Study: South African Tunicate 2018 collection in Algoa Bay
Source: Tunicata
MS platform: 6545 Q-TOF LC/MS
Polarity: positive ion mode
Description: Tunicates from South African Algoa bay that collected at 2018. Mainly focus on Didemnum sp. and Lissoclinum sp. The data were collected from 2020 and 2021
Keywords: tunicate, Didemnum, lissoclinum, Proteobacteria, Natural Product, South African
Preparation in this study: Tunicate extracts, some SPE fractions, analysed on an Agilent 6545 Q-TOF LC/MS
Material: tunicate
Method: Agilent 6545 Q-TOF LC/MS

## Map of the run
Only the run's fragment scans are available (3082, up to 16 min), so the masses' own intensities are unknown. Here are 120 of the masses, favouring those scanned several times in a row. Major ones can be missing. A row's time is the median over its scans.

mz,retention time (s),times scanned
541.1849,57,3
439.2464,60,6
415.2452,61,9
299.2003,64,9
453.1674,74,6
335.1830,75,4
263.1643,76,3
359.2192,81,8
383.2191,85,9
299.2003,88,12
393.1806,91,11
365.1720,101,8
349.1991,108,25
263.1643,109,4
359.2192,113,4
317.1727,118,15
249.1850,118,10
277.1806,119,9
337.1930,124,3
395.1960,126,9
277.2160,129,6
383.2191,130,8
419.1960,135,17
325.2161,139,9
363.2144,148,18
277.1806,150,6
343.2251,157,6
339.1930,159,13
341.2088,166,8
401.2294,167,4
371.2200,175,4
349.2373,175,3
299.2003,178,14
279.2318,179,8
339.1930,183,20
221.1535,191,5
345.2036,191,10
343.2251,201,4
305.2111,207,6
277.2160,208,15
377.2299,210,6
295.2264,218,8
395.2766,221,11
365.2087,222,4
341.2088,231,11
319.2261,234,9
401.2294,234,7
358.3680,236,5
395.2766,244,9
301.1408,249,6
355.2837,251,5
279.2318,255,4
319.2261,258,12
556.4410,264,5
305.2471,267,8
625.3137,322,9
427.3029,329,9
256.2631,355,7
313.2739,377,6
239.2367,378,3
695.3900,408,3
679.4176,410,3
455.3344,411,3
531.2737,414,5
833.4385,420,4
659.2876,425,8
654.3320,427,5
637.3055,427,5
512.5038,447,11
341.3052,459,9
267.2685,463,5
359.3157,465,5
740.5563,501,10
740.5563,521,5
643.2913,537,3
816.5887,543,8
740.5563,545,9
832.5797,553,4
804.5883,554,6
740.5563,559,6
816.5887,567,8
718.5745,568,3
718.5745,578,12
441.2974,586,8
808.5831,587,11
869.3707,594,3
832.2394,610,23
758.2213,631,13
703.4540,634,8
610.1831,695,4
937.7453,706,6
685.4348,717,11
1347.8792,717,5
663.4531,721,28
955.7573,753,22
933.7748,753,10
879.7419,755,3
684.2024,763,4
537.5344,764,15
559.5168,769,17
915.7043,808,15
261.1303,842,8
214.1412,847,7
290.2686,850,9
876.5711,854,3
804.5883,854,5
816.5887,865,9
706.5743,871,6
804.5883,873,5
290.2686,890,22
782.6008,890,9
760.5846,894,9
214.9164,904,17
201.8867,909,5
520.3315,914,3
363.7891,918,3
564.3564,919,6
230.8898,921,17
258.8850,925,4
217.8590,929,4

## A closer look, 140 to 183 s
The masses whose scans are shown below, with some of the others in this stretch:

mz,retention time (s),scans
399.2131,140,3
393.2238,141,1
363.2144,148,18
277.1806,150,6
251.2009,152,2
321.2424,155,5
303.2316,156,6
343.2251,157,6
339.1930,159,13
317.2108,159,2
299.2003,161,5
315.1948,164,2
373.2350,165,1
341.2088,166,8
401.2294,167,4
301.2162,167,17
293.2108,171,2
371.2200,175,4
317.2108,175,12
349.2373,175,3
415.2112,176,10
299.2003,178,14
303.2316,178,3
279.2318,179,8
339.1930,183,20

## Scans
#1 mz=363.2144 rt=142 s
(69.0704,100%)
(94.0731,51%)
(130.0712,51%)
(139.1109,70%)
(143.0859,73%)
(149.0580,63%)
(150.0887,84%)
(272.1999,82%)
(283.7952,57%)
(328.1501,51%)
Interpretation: Ion formula probably C19H32NaO5+. A better scan would help confirm this.
Peak assignments:
69.0704 = C5H9+
139.1109 = C9H15O+
143.0859 = C11H11+
149.0580 = C7H10NaO2+

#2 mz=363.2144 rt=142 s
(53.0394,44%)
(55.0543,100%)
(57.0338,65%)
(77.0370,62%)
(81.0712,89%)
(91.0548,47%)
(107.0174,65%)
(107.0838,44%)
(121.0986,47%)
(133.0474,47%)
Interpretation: Ion formula probably C19H32NaO5+.
Peak assignments:
53.0394 = C4H5+
55.0543 = C4H7+
57.0338 = C3H5O+
91.0548 = C7H7+

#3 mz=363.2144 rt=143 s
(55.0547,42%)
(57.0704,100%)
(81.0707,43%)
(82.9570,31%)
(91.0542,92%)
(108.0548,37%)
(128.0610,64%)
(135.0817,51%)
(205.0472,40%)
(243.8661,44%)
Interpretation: Ion formula probably C19H32NaO5+.
Peak assignments:
55.0547 = C4H7+
57.0704 = C4H9+
81.0707 = C6H9+
91.0542 = C7H7+
128.0610 = C10H8+•
205.0472 = C9H10NaO4+

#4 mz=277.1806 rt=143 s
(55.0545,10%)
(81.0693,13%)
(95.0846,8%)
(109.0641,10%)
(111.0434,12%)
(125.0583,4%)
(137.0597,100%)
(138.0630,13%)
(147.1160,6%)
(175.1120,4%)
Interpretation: The ion is C17H25O3+.
Peak assignments:
55.0545 = C4H7+
81.0693 = C6H9+
95.0846 = C7H11+
109.0641 = C7H9O+
111.0434 = C6H7O2+
137.0597 = C8H9O2+
147.1160 = C11H15+
175.1120 = C12H15O+

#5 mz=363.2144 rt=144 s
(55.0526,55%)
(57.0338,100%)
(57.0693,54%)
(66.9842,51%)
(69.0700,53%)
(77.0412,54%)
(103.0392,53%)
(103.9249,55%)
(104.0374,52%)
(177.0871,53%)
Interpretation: Ion formula probably C19H32NaO5+.

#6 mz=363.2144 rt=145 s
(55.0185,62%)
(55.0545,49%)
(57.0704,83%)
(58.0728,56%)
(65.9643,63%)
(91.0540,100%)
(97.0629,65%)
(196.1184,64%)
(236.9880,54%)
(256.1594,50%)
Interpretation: Ion formula probably C19H32NaO5+. A better scan would help confirm this.
Peak assignments:
55.0185 = C3H3O+
55.0545 = C4H7+
57.0704 = C4H9+
91.0540 = C7H7+
97.0629 = C4H10NaO+

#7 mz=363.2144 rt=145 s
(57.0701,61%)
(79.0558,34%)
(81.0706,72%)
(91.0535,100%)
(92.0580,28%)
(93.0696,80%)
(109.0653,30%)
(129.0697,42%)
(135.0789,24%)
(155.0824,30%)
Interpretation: Ion formula probably C19H32NaO5+. A better scan would help confirm this.
Peak assignments:
57.0701 = C4H9+
81.0706 = C6H9+
91.0535 = C7H7+
93.0696 = C7H9+
109.0653 = C7H9O+
129.0697 = C10H9+
135.0789 = C7H12NaO+

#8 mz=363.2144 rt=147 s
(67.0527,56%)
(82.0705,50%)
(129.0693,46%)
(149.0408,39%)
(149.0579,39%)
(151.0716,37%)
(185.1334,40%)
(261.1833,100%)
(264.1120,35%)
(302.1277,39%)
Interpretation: Ion formula probably C19H32NaO5+. A better scan would help confirm this.

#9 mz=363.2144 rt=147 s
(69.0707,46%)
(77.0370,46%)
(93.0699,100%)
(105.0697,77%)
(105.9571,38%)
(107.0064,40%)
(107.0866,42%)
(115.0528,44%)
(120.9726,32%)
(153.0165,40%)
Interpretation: Ion formula probably C19H32NaO5+.
Peak assignments:
69.0707 = C5H9+
93.0699 = C7H9+
105.0697 = C8H9+
153.0165 = C5H6NaO4+

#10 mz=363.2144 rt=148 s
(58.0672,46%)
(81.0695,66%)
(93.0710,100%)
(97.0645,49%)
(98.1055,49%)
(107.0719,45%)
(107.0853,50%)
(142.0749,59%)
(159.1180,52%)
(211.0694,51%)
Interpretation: Ion formula probably C19H32NaO5+. A better scan would help confirm this.

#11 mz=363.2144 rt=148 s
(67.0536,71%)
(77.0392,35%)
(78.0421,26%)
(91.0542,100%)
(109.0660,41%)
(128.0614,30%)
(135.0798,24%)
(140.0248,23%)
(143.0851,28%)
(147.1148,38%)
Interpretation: Ion formula probably C19H32NaO5+. A better scan would help confirm this.
Peak assignments:
67.0536 = C5H7+
77.0392 = C6H5+
91.0542 = C7H7+
128.0614 = C10H8+•
135.0798 = C9H11O+
143.0851 = C11H11+

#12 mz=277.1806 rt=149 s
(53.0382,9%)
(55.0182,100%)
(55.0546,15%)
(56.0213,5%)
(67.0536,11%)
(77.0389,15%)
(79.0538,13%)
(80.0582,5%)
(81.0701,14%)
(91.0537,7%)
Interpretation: C17H25O3+; most likely C17H24O3 as [M+H]+. No structure assigned.
Peak assignments:
53.0382 = C4H5+
55.0182 = C3H3O+
55.0546 = C4H7+
67.0536 = C5H7+
77.0389 = C6H5+
79.0538 = C6H7+
81.0701 = C6H9+
91.0537 = C7H7+

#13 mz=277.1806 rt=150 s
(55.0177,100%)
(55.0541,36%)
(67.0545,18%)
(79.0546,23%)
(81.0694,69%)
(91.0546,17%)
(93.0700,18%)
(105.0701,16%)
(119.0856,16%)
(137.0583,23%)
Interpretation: The ion is C17H25O3+.
Peak assignments:
55.0177 = C3H3O+
55.0541 = C4H7+
67.0545 = C5H7+
79.0546 = C6H7+
81.0694 = C6H9+
91.0546 = C7H7+
93.0700 = C7H9+
105.0701 = C8H9+
119.0856 = C9H11+

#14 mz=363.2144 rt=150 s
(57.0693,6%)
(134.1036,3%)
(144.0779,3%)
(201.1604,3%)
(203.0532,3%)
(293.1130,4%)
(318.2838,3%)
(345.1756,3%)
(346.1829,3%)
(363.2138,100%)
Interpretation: Ion formula probably C19H32NaO5+. A better scan would help confirm this.

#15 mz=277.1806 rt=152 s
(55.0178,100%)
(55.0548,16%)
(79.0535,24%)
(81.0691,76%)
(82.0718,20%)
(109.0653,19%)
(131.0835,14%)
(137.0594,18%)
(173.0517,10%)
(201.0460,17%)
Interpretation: The ion is C17H25O3+.
Peak assignments:
55.0178 = C3H3O+
55.0548 = C4H7+
79.0535 = C6H7+
81.0691 = C6H9+
109.0653 = C7H9O+
137.0594 = C8H9O2+

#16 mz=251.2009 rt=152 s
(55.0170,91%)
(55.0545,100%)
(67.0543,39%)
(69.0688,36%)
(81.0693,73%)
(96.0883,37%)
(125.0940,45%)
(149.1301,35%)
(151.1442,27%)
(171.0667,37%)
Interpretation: C16H27O2+; most likely C16H26O2 as [M+H]+. No structure assigned.

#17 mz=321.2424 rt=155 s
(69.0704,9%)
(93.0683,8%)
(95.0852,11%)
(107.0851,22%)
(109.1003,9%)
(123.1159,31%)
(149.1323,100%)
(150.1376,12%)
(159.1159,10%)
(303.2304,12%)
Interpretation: The ion is C20H33O3+.
Peak assignments:
69.0704 = C5H9+
95.0852 = C7H11+
107.0851 = C8H11+
109.1003 = C8H13+
123.1159 = C9H15+
149.1323 = C11H17+
159.1159 = C12H15+
303.2304 = C20H31O2+ loss of H2O

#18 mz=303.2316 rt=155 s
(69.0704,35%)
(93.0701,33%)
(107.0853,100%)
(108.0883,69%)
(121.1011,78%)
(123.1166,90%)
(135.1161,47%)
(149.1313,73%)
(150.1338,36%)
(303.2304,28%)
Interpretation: The ion is C20H31O2+. Class: Prenol lipids.
Peak assignments:
69.0704 = C5H9+
93.0701 = C7H9+
107.0853 = C8H11+
121.1011 = C9H13+
123.1166 = C9H15+
135.1161 = C10H15+
303.2304 = C20H31O2+ (precursor)
Candidates for C20H30O2 [M+H]+, with the chance of each:
C=CC1(C)C=C2CCC3C(C)(C(=O)O)CCCC3(C)C2CC1: 0.17
(5xi,9xi,13alpha)-Pimara-7,15-dien-18-oic acid, C=CC1(C)CCC2C(=CCC3C(C)(C(=O)O)CCCC23C)C1: 0.09
other: 0.74

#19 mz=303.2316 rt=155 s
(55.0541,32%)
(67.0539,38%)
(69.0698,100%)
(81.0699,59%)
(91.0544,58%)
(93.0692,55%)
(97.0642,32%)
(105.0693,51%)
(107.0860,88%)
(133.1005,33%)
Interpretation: The ion is C20H31O2+.
Peak assignments:
55.0541 = C4H7+
67.0539 = C5H7+
69.0698 = C5H9+
81.0699 = C6H9+
91.0544 = C7H7+
93.0692 = C7H9+
97.0642 = C6H9O+
105.0693 = C8H9+
107.0860 = C8H11+
133.1005 = C10H13+
Candidates for C20H30O2 [M+H]+, with the chance of each:
Mibolerone, CC1CC2=CC(=O)CCC2C2CCC3(C)C(CCC3(C)O)C12: 0.29
peretinoin, CC(C)=CCCC(C)=CCCC(C)=CC=CC(C)=CC(=O)O: 0.05
CC(C)=CCCC(C)C1CCC(C)=CCC=C(C=O)C1C=O: 0.04
CC(C)=CCCC(C)C1CCC(C)C2CC2C2=C1C(=O)OC2: 0.03
dictyolactone, CC(C)=CCCC(C)C1CCC(C)=CCC=C2C(=O)OCC21: 0.03
other: 0.56

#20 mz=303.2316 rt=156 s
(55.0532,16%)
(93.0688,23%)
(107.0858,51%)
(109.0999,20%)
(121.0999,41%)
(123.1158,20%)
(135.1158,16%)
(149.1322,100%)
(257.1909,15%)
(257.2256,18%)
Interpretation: The ion is C20H31O2+.
Peak assignments:
107.0858 = C8H11+
123.1158 = C9H15+
135.1158 = C10H15+
149.1322 = C11H17+
257.1909 = C18H25O+ loss of C2H6O
257.2256 = C19H29+ loss of CH2O2

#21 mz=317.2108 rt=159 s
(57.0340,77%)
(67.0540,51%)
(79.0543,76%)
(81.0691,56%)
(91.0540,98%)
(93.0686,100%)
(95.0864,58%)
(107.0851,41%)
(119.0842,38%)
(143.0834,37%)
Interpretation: The ion is C20H29O3+.
Peak assignments:
57.0340 = C3H5O+
67.0540 = C5H7+
79.0543 = C6H7+
81.0691 = C6H9+
91.0540 = C7H7+
95.0864 = C7H11+
107.0851 = C8H11+

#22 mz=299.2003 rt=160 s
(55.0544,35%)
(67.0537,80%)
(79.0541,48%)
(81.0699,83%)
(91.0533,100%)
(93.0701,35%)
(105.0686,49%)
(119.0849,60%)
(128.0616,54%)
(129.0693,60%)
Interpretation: The ion is C20H27O2+.
Peak assignments:
55.0544 = C4H7+
67.0537 = C5H7+
79.0541 = C6H7+
81.0699 = C6H9+
91.0533 = C7H7+
93.0701 = C7H9+
119.0849 = C9H11+
128.0616 = C10H8+•
129.0693 = C10H9+

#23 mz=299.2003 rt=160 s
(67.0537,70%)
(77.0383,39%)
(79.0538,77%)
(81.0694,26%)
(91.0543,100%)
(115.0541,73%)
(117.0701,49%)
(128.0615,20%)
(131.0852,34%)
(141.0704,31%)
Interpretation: The ion is C20H27O2+.
Peak assignments:
67.0537 = C5H7+
77.0383 = C6H5+
79.0538 = C6H7+
81.0694 = C6H9+
91.0543 = C7H7+
115.0541 = C9H7+
117.0701 = C9H9+
128.0615 = C10H8+•
131.0852 = C10H11+
141.0704 = C11H9+

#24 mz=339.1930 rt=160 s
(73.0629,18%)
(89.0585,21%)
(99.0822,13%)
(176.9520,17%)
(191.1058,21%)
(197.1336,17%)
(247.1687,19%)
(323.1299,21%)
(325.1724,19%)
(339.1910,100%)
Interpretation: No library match. No formula scored well.

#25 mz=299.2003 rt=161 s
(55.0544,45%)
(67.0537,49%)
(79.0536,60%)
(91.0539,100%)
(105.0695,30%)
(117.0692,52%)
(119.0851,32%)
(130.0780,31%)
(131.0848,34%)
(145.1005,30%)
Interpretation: The ion is C20H27O2+.
Peak assignments:
55.0544 = C4H7+
67.0537 = C5H7+
79.0536 = C6H7+
91.0539 = C7H7+
105.0695 = C8H9+
117.0692 = C9H9+
119.0851 = C9H11+
130.0780 = C10H10+•
131.0848 = C10H11+
145.1005 = C11H13+

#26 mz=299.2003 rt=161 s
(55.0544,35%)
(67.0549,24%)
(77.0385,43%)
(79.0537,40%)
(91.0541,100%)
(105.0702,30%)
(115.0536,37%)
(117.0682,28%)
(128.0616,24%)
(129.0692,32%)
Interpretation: The ion is C20H27O2+.
Peak assignments:
55.0544 = C4H7+
67.0549 = C5H7+
77.0385 = C6H5+
79.0537 = C6H7+
91.0541 = C7H7+
105.0702 = C8H9+
115.0536 = C9H7+
128.0616 = C10H8+•
129.0692 = C10H9+

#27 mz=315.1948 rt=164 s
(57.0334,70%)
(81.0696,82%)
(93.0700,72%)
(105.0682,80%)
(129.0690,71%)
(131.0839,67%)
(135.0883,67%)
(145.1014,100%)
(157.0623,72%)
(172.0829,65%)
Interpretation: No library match. No formula scored well. Small ions: 145.1014 C11H13+, 129.0690 C10H9+, 93.0700 C7H9+, 81.0696 C6H9+, 57.0334 C3H5O+.

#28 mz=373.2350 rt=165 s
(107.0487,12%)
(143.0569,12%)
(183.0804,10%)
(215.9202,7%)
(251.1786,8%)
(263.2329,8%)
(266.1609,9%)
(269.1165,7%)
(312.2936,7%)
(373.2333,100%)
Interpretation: Ion formula probably C21H34NaO4+.

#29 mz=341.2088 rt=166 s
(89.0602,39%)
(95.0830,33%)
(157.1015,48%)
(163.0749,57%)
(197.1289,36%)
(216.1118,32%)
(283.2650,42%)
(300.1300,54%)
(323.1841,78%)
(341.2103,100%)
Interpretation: Ion formula probably C20H30NaO3+. A better scan would help confirm this.

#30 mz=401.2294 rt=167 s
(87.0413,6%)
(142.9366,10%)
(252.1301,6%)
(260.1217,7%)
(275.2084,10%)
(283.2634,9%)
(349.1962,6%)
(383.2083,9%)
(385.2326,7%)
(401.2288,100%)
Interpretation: Ion formula probably C22H34NaO5+. A better scan would help confirm this.

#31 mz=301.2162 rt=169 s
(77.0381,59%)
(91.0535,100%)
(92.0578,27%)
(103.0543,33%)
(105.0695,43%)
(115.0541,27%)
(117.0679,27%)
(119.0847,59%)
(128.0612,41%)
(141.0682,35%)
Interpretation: The ion is C20H29O2+.
Peak assignments:
77.0381 = C6H5+
91.0535 = C7H7+
103.0543 = C8H7+
105.0695 = C8H9+
115.0541 = C9H7+
119.0847 = C9H11+
128.0612 = C10H8+•
Candidates for C20H28O2 [M+H]+, with the chance of each:
Methandrostenolone, CC12C=CC(=O)C=C1CCC1C2CCC2(C)C1CCC2(C)O: 0.24
CC12CCCC1C1CCC3=CC(=O)C(CO)=CC3(C)C1CC2: 0.03
other: 0.73

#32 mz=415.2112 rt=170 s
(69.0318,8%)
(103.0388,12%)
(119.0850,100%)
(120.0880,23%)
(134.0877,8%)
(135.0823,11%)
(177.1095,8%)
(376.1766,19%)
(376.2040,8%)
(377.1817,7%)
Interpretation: C24H31O6+; most likely C24H30O6 as [M+H]+. No structure assigned.
Peak assignments:
103.0388 = C4H7O3+
119.0850 = C9H11+

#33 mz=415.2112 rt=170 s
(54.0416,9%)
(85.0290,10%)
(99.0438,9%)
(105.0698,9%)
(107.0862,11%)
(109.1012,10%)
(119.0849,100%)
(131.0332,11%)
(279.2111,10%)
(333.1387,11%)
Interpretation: The ion is C24H31O6+.
Peak assignments:
85.0290 = C4H5O2+
99.0438 = C5H7O2+
105.0698 = C8H9+
107.0862 = C8H11+
109.1012 = C8H13+
119.0849 = C9H11+
131.0332 = C5H7O4+
279.2111 = C21H27+

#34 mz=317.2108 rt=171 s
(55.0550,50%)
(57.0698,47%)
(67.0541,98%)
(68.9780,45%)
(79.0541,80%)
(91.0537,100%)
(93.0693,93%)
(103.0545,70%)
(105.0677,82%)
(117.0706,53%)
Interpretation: The ion is C20H29O3+.
Peak assignments:
55.0550 = C4H7+
57.0698 = C4H9+
67.0541 = C5H7+
79.0541 = C6H7+
91.0537 = C7H7+
93.0693 = C7H9+
103.0545 = C8H7+
117.0706 = C9H9+
Candidates for C20H32O5 [M+H-2H2O]+, with the chance of each:
PGI2, CCCCCC(O)C=CC1C(O)CC2OC(=CCCCC(=O)O)CC21: 0.06
Prostaglandin H2, CCCCCC(O)C=CC1C2CC(OO2)C1CC=CCCCC(=O)O: 0.04
other: 0.90

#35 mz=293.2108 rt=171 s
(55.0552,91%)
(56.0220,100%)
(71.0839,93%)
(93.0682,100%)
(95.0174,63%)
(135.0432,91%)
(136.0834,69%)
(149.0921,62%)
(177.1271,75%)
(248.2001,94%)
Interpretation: Ion formula probably C18H29O3+. Much of the strong signal is not assigned to this ion.

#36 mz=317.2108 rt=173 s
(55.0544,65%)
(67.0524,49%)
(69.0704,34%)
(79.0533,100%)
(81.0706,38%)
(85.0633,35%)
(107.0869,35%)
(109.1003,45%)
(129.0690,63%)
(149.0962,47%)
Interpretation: The ion is C20H29O3+.
Peak assignments:
55.0544 = C4H7+
69.0704 = C5H9+
79.0533 = C6H7+
81.0706 = C6H9+
109.1003 = C8H13+
129.0690 = C10H9+
149.0962 = C10H13O+

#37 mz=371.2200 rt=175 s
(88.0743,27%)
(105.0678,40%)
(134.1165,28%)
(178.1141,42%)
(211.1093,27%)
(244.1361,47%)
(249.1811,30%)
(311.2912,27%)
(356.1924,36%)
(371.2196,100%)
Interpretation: The ion is C21H32NaO4+. Another ion of the same compound would help confirm this.

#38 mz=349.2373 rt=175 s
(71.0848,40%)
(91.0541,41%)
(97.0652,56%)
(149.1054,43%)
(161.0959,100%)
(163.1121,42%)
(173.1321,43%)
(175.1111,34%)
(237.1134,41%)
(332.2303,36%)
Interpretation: The ion is C21H33O4+.
Peak assignments:
71.0848 = C5H11+
91.0541 = C7H7+
97.0652 = C6H9O+
161.0959 = C11H13O+
163.1121 = C11H15O+
173.1321 = C13H17+
175.1111 = C12H15O+

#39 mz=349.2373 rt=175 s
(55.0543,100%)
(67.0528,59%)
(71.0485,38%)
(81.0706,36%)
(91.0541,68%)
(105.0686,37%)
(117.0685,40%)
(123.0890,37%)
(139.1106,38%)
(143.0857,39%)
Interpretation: The ion is C21H33O4+.
Peak assignments:
55.0543 = C4H7+
71.0485 = C4H7O+
81.0706 = C6H9+
91.0541 = C7H7+
143.0857 = C11H11+

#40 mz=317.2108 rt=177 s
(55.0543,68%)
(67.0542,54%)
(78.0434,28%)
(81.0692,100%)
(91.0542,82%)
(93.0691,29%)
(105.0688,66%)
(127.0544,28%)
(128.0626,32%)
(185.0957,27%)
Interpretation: The ion is C20H29O3+.
Peak assignments:
55.0543 = C4H7+
67.0542 = C5H7+
81.0692 = C6H9+
91.0542 = C7H7+
93.0691 = C7H9+
105.0688 = C8H9+
127.0544 = C10H7+
128.0626 = C10H8+•
185.0957 = C13H13O+
Candidates for C20H32O5 [M+H-2H2O]+, with the chance of each:
PGI2, CCCCCC(O)C=CC1C(O)CC2OC(=CCCCC(=O)O)CC21: 0.09
Prostaglandin E2, CCCCCC(O)C=CC1C(O)CC(=O)C1CC=CCCCC(=O)O: 0.06
other: 0.85

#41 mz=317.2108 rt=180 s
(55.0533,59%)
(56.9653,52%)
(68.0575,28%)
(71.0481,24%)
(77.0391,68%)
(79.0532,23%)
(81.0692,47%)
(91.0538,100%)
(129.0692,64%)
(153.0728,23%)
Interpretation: The ion is C20H29O3+.
Peak assignments:
55.0533 = C4H7+
77.0391 = C6H5+
79.0532 = C6H7+
81.0692 = C6H9+
91.0538 = C7H7+
129.0692 = C10H9+
Candidates, with the chance of each:
PGI2, CCCCCC(O)C=CC1C(O)CC2OC(=CCCCC(=O)O)CC21 as [M+H-2H2O]+: 0.09
PGD2 (LMFA03010004), CCCCCC(O)C=CC1C(=O)CC(O)C1CC=CCCCC(=O)O as [M+H-2H2O]+: 0.06
15-deoxy-PGJ2, CCCCCC=CC=C1C(=O)C=CC1CC=CCCCC(=O)O as [M+H]+: 0.05
CCCCCCC=CC1C=CC(=O)C1=CC=CCCCC(=O)O as [M+H]+: 0.03
other: 0.77

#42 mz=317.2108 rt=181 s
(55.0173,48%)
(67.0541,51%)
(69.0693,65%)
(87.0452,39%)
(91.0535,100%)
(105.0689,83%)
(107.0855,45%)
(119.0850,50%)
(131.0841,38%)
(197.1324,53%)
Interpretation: The ion is C20H29O3+.
Peak assignments:
55.0173 = C3H3O+
67.0541 = C5H7+
69.0693 = C5H9+
91.0535 = C7H7+
105.0689 = C8H9+
107.0855 = C8H11+
119.0850 = C9H11+
197.1324 = C15H17+

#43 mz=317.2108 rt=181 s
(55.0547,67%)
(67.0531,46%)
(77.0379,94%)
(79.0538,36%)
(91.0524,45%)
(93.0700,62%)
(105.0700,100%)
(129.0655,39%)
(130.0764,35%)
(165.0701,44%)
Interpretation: The ion is C20H29O3+.
Peak assignments:
55.0547 = C4H7+
77.0379 = C6H5+
79.0538 = C6H7+
93.0700 = C7H9+
105.0700 = C8H9+
165.0701 = C13H9+

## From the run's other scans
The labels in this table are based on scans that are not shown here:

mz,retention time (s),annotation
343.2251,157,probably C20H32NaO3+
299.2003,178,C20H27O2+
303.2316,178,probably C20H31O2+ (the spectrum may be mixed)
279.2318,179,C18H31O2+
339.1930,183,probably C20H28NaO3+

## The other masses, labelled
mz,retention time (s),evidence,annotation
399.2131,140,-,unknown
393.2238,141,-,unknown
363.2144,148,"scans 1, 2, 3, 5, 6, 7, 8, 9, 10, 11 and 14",tentatively C19H32NaO5+
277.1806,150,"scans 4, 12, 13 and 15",probably C17H24O3 [M+H]+
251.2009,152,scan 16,probably C16H26O2 [M+H]+
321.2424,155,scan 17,C20H33O3+
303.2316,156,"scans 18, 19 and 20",C20H31O2+
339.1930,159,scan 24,unknown
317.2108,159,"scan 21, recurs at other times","C20H29O3+ (perhaps background, or a peak's tail)"
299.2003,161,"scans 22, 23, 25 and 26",C20H27O2+
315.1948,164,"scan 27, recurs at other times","unknown (perhaps background, or a peak's tail)"
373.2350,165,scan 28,tentatively C21H34NaO4+
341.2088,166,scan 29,tentatively C20H30NaO3+
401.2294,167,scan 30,tentatively C22H34NaO5+
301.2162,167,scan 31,C20H29O2+
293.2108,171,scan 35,tentatively C18H29O3+ (the spectrum may be mixed)
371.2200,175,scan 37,probably C21H32NaO4+
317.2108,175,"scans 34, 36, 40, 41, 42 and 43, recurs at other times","C20H29O3+ (perhaps background, or a peak's tail)"
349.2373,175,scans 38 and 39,C21H33O4+
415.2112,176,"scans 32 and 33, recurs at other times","probably C24H30O6 [M+H]+ (perhaps background, or a peak's tail)"